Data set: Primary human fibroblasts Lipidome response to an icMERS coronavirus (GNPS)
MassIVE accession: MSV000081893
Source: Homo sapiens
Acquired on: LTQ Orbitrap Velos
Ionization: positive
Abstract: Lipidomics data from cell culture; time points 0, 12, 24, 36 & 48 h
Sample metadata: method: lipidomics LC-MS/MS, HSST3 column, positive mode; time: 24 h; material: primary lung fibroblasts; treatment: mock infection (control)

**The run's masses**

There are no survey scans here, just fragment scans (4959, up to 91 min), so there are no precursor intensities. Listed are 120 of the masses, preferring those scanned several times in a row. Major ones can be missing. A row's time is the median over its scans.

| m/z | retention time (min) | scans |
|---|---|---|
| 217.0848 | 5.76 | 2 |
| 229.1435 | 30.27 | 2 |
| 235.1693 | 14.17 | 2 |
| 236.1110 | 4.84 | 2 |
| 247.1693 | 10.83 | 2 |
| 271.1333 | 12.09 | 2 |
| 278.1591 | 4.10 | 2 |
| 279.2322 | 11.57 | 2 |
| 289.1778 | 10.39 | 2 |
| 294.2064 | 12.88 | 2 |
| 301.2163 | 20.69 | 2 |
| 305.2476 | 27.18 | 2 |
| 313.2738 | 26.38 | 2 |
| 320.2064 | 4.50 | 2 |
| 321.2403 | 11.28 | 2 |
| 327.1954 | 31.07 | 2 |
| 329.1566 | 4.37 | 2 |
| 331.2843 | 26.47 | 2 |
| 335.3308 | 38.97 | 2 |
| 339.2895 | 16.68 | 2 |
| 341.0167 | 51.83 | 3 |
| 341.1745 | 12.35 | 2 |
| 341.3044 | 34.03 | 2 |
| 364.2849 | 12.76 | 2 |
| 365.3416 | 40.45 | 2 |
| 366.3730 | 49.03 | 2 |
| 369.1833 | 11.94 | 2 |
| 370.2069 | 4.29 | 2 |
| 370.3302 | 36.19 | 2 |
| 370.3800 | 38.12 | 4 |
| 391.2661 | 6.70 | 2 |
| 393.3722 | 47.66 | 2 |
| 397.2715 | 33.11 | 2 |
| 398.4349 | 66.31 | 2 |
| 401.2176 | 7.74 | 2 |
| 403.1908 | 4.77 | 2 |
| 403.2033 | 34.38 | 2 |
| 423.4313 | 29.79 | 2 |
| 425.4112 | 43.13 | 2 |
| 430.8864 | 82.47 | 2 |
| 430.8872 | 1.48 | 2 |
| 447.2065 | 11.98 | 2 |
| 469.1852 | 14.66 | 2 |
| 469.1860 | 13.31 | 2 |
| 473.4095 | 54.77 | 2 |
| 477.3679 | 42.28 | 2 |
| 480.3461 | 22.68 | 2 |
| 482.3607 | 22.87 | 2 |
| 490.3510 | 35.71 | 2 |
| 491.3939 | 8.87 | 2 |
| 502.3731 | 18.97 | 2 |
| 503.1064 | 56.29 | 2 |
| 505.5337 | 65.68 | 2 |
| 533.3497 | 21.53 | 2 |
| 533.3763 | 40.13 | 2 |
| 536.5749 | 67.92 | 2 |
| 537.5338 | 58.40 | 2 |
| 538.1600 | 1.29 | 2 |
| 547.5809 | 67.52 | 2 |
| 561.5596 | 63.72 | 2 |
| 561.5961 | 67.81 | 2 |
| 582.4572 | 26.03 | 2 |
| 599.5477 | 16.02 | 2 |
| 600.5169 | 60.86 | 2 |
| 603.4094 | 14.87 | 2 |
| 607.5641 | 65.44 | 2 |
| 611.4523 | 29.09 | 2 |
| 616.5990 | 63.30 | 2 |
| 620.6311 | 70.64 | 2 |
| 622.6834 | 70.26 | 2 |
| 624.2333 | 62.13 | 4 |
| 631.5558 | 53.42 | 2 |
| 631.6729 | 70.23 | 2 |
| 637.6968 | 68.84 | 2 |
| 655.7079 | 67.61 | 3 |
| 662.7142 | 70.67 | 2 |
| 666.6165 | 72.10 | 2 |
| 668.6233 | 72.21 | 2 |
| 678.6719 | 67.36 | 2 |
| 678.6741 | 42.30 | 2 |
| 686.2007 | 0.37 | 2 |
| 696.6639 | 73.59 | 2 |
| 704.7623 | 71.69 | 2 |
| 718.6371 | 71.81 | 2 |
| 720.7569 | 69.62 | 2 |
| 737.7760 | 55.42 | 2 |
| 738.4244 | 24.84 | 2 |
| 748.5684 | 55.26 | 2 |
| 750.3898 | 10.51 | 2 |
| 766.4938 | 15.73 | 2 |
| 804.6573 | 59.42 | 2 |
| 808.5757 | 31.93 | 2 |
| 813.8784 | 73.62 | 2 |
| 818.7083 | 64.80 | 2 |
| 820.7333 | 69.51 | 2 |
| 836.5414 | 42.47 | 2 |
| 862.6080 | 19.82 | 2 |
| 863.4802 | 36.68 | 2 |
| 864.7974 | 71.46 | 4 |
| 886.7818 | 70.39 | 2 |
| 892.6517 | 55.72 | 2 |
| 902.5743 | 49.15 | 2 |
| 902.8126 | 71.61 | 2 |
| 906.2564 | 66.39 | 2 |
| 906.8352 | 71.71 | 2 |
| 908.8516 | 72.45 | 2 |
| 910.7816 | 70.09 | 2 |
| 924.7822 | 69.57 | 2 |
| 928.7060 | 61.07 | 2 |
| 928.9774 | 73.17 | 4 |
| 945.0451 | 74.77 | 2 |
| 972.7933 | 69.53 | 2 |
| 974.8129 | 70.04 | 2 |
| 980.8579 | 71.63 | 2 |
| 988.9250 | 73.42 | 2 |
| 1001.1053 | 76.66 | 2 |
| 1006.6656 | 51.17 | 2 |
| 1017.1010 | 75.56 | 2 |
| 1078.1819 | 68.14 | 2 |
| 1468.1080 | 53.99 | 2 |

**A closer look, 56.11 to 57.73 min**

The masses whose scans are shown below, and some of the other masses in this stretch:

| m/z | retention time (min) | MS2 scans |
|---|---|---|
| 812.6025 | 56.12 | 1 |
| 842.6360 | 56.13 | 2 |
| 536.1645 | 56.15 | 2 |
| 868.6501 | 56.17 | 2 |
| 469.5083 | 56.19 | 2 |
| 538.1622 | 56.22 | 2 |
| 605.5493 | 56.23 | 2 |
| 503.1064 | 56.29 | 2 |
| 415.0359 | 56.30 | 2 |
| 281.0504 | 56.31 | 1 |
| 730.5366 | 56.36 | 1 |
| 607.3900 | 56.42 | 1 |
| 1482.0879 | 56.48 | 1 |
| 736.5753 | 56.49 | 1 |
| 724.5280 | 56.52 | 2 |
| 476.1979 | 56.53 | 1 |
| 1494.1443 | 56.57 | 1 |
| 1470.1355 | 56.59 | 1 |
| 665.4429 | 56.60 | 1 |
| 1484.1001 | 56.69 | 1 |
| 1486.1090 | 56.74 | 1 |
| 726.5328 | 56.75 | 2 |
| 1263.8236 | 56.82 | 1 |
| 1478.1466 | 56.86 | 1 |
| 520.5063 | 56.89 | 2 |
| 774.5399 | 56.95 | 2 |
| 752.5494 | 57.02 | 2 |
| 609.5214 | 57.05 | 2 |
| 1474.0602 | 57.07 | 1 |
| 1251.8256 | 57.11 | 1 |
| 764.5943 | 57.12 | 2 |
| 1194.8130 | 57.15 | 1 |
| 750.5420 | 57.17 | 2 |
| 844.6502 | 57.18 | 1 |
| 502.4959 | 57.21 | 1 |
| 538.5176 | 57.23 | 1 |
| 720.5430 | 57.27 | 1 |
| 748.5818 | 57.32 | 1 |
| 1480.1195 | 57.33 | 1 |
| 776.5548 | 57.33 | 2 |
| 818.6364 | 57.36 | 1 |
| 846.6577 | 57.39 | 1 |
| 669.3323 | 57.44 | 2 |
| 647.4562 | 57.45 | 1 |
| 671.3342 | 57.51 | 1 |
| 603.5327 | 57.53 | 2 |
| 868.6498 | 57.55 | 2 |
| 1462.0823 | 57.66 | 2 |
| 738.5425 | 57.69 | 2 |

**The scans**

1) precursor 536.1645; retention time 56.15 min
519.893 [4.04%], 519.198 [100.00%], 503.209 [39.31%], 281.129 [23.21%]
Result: Reads as siloxane background ion. A better scan would help confirm this. (p = 0.93)

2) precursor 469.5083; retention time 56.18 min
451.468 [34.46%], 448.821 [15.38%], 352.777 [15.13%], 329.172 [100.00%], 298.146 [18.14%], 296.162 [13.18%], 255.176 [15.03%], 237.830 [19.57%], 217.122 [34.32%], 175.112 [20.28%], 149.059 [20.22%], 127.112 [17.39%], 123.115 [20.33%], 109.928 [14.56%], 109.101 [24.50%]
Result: Ion formula probably C30H65N2O+. A better scan would help confirm this.

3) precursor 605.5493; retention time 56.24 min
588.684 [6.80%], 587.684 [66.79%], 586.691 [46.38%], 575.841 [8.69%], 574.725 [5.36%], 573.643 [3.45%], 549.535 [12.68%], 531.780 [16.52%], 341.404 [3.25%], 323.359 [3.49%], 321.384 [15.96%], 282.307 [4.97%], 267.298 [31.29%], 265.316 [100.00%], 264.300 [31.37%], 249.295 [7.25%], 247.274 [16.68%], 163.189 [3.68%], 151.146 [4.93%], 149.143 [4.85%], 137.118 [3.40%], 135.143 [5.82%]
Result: The ion is C39H73O4+. A better scan would help confirm this.

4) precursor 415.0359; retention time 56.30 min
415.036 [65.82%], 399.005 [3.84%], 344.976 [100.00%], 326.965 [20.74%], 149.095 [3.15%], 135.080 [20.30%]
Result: Reads as inorganic or metal-containing ion. (p = 0.80)

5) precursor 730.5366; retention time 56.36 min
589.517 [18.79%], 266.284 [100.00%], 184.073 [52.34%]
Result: The ion is C40H77NO8P+. (p = 0.99). Class: Glycerophospholipids.
Peaks:
589.517 C38H69O4+ (C2H8NO4P lost)
266.284 C18H36N+
184.073 C5H15NO4P+

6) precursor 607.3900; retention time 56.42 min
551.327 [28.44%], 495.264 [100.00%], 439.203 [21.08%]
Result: C38H56O4P+; most likely C38H55O4P as [M+H]+. No structure assigned. (p = 0.88). Class: Organic phosphoric acids and derivatives.
Peaks:
551.327 C34H48O4P+ (C4H8 lost)
495.264 C30H40O4P+ (C8H16 lost)
439.203 C26H32O4P+ (C12H24 lost)
Candidates for C38H55O4P [M+H]+, with the chance of each:
CC(C)(C)c1ccc(OP(=O)(Oc2ccc(C(C)(C)C)cc2C(C)(C)C)Oc2ccc(C(C)(C)C)cc2C(C)(C)C)cc1 (in silico), p=16%
(2-tert-butylphenyl) bis(2,4-ditert-butylphenyl) phosphate, CC(C)(C)c1ccc(OP(=O)(Oc2ccccc2C(C)(C)C)Oc2ccc(C(C)(C)C)cc2C(C)(C)C)c(C(C)(C)C)c1, p=4%
other, p=80%

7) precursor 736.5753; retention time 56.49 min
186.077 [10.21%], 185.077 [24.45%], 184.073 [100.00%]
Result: A weak lead: PC O-32:0;O, C40H82NO8P, [M+H]+. A better scan would help confirm this. (p = 0.61).
Peaks:
184.073 C5H15NO4P+

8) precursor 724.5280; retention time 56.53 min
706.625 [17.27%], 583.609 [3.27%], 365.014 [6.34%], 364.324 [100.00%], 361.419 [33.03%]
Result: The ion is C41H75NO7P+. (p = 0.98) Class: Glycerophospholipids. A better scan would help confirm this.

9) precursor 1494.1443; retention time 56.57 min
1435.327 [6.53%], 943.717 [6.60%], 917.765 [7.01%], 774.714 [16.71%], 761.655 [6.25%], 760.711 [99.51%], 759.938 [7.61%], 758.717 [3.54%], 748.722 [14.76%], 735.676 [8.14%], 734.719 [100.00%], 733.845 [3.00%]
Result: Ion formula probably C80H164N2NaO16P2+. Another ion of the same compound would help confirm this. Some main peaks are unassigned, so the spectrum may be mixed.

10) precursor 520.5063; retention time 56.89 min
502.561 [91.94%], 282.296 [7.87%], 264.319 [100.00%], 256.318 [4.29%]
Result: The ion is C34H66NO2+. A better scan would help confirm this. Some main peaks are unassigned, so the spectrum may be mixed.

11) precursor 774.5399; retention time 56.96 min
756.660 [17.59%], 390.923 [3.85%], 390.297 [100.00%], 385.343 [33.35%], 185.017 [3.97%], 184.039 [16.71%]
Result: The ion is C45H77NO7P+. A better scan would help confirm this.

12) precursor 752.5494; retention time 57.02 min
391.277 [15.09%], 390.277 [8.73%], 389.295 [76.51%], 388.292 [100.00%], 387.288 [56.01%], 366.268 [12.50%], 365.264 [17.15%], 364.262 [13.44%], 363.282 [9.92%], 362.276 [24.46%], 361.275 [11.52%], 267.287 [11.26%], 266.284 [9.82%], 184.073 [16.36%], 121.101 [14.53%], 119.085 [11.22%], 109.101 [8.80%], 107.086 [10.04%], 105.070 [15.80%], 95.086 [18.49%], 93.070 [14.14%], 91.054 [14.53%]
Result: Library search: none. Formula: undetermined. Low-mass fragments fit 107.086 C8H11+, 95.086 C7H11+.

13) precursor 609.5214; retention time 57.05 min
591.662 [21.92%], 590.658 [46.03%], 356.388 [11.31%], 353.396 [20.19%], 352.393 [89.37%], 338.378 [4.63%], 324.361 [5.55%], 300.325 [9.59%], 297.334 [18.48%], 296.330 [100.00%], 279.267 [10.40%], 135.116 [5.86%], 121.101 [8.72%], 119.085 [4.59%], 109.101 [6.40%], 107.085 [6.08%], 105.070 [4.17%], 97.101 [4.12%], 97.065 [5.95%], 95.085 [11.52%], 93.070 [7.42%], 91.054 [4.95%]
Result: Ion formula probably C41H69O3+. Another ion of the same compound would help confirm this.

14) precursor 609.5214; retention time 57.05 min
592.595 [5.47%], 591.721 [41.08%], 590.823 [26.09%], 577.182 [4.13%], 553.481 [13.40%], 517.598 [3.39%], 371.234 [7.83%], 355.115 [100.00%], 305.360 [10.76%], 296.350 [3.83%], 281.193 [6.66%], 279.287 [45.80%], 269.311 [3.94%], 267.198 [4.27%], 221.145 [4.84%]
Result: Ion formula probably C41H69O3+. Another ion of the same compound would help confirm this.

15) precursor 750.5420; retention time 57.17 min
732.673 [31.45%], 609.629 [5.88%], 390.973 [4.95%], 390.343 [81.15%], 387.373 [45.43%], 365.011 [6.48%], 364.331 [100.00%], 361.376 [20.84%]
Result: The ion is C43H77NO7P+. (p = 0.98) Class: Glycerophospholipids. A better scan would help confirm this.

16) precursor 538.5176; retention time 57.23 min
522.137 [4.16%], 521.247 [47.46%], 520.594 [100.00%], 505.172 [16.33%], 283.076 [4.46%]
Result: Ion formula probably C34H68NO3+. A better scan would help confirm this. Some main peaks are unassigned, so the spectrum may be mixed.

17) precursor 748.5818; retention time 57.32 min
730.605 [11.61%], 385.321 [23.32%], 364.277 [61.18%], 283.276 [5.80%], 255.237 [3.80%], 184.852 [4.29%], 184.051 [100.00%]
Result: Ion formula probably C41H83NO8P+. A better scan would help confirm this. (p = 0.67)

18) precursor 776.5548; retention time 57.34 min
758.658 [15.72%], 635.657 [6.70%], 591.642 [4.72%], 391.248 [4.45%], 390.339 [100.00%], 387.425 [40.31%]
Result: Ion formula probably C45H79NO7P+. (p = 0.85).
Peaks:
390.339 C25H44NO2+

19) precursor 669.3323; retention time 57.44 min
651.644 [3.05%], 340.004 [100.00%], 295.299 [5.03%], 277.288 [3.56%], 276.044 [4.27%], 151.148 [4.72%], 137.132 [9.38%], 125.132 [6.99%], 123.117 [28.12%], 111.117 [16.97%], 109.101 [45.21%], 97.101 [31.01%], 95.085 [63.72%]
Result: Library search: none. Formula: undetermined. Low-mass fragments fit 125.132 C9H17+, 111.117 C8H15+, 97.101 C7H13+.

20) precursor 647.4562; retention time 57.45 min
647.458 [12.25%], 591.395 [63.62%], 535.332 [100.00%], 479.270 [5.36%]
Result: [M+H]+ of C42H63O3P; probably Irgafos 168, CC(C)(C)c1ccc(OP(Oc2ccc(C(C)(C)C)cc2C(C)(C)C)Oc2ccc(C(C)(C)C)cc2C(C)(C)C)c(C(C)(C)C)c1 or a near isomer. (p = 0.72). Class: Benzene and substituted derivatives.
Peaks:
647.458 C42H64O3P+ (precursor)
591.395 C38H56O3P+ (C4H8 lost)
535.332 C34H48O3P+ (C8H16 lost)
479.270 C30H40O3P+ (C12H24 lost)
Candidates for C42H63O3P [M+H]+, with the chance of each:
Irgafos 168, CC(C)(C)c1ccc(OP(Oc2ccc(C(C)(C)C)cc2C(C)(C)C)Oc2ccc(C(C)(C)C)cc2C(C)(C)C)c(C(C)(C)C)c1, p=41%
other, p=59%

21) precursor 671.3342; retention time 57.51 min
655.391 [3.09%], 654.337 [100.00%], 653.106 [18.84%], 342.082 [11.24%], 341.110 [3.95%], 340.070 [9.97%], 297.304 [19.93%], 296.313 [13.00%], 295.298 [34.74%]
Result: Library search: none. Formula: undetermined.

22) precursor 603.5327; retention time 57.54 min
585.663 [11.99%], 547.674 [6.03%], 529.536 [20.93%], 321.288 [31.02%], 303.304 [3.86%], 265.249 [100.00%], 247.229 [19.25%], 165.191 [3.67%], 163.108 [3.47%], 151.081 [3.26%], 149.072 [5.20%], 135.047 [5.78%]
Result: Ion formula probably C39H71O4+. (p = 0.55).
Peaks:
529.536 C37H69O+ (C2H2O3 lost)
265.249 C18H33O+

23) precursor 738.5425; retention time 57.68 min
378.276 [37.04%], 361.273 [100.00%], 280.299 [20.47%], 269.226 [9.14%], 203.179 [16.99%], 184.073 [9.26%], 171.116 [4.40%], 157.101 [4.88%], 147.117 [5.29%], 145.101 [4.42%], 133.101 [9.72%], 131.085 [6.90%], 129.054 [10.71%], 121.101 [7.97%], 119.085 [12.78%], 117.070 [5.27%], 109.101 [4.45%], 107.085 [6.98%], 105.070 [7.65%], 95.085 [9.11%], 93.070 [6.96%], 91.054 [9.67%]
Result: The ion is C42H77NO7P+. (p = 0.99). Class: Glycerophospholipids.
Peaks:
361.273 C23H37O3+
280.299 C19H38N+
269.226 C20H29+
203.179 C15H23+
184.073 C5H15NO4P+
171.116 C13H15+
157.101 C12H13+
147.117 C11H15+
145.101 C11H13+
133.101 C10H13+
131.085 C10H11+
129.054 C6H9O3+
121.101 C9H13+
119.085 C9H11+
117.070 C9H9+
109.101 C8H13+
107.085 C8H11+
105.070 C8H9+
95.085 C7H11+
93.070 C7H9+
91.054 C7H7+

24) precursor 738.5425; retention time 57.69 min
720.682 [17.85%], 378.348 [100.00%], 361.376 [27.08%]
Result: The ion is C42H77NO7P+. (p = 0.97) Class: Glycerophospholipids. A better scan would help confirm this.

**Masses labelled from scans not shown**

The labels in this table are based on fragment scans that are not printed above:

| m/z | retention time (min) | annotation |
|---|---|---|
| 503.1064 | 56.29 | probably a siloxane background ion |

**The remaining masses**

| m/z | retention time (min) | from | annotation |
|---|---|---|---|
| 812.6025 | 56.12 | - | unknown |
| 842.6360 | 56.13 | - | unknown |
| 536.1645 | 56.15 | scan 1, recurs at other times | probably a siloxane background ion (perhaps background, or a peak's tail) |
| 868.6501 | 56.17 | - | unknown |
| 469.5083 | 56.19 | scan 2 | tentatively C30H65N2O+ |
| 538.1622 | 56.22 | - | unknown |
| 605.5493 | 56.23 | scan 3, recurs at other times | probably C39H73O4+ (perhaps background, or a peak's tail) |
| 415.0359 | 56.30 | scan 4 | probably an inorganic or metal-containing ion |
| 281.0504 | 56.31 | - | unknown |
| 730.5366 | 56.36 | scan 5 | C40H77NO8P+ |
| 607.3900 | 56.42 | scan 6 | probably C38H55O4P [M+H]+ |
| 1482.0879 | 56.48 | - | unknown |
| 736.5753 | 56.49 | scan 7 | tentatively PC O-32:0;O, C40H82NO8P [M+H]+ |
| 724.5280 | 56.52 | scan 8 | probably C41H75NO7P+ |
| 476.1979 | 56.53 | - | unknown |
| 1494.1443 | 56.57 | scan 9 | tentatively C80H164N2NaO16P2+ (the spectrum may be mixed) |
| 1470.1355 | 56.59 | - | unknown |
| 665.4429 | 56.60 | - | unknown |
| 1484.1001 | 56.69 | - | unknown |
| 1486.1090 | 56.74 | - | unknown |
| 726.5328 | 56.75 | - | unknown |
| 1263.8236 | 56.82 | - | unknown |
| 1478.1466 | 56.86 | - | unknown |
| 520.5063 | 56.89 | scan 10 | probably C34H66NO2+ (the spectrum may be mixed) |
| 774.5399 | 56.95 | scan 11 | probably C45H77NO7P+ |
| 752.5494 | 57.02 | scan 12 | unknown |
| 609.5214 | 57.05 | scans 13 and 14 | tentatively C41H69O3+ |
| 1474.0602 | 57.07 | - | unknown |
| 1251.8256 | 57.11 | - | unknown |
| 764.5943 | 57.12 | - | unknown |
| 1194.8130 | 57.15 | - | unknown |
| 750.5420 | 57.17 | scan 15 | probably C43H77NO7P+ |
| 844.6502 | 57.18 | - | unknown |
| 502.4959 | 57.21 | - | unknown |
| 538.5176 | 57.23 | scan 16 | tentatively C34H68NO3+ (the spectrum may be mixed) |
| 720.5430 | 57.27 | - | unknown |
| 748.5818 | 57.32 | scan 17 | tentatively C41H83NO8P+ |
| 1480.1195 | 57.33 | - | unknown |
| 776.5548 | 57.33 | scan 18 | tentatively C45H79NO7P+ |
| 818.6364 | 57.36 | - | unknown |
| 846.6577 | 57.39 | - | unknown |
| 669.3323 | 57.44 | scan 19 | unknown |
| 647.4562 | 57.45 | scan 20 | likely Irgafos 168 or an isomer, C42H63O3P [M+H]+, usually a lab contaminant |
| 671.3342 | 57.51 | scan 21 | unknown |
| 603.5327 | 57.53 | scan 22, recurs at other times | tentatively C39H71O4+ (perhaps background, or a peak's tail) |
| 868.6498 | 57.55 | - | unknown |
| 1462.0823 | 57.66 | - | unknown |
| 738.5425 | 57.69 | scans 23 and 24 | C42H77NO7P+ |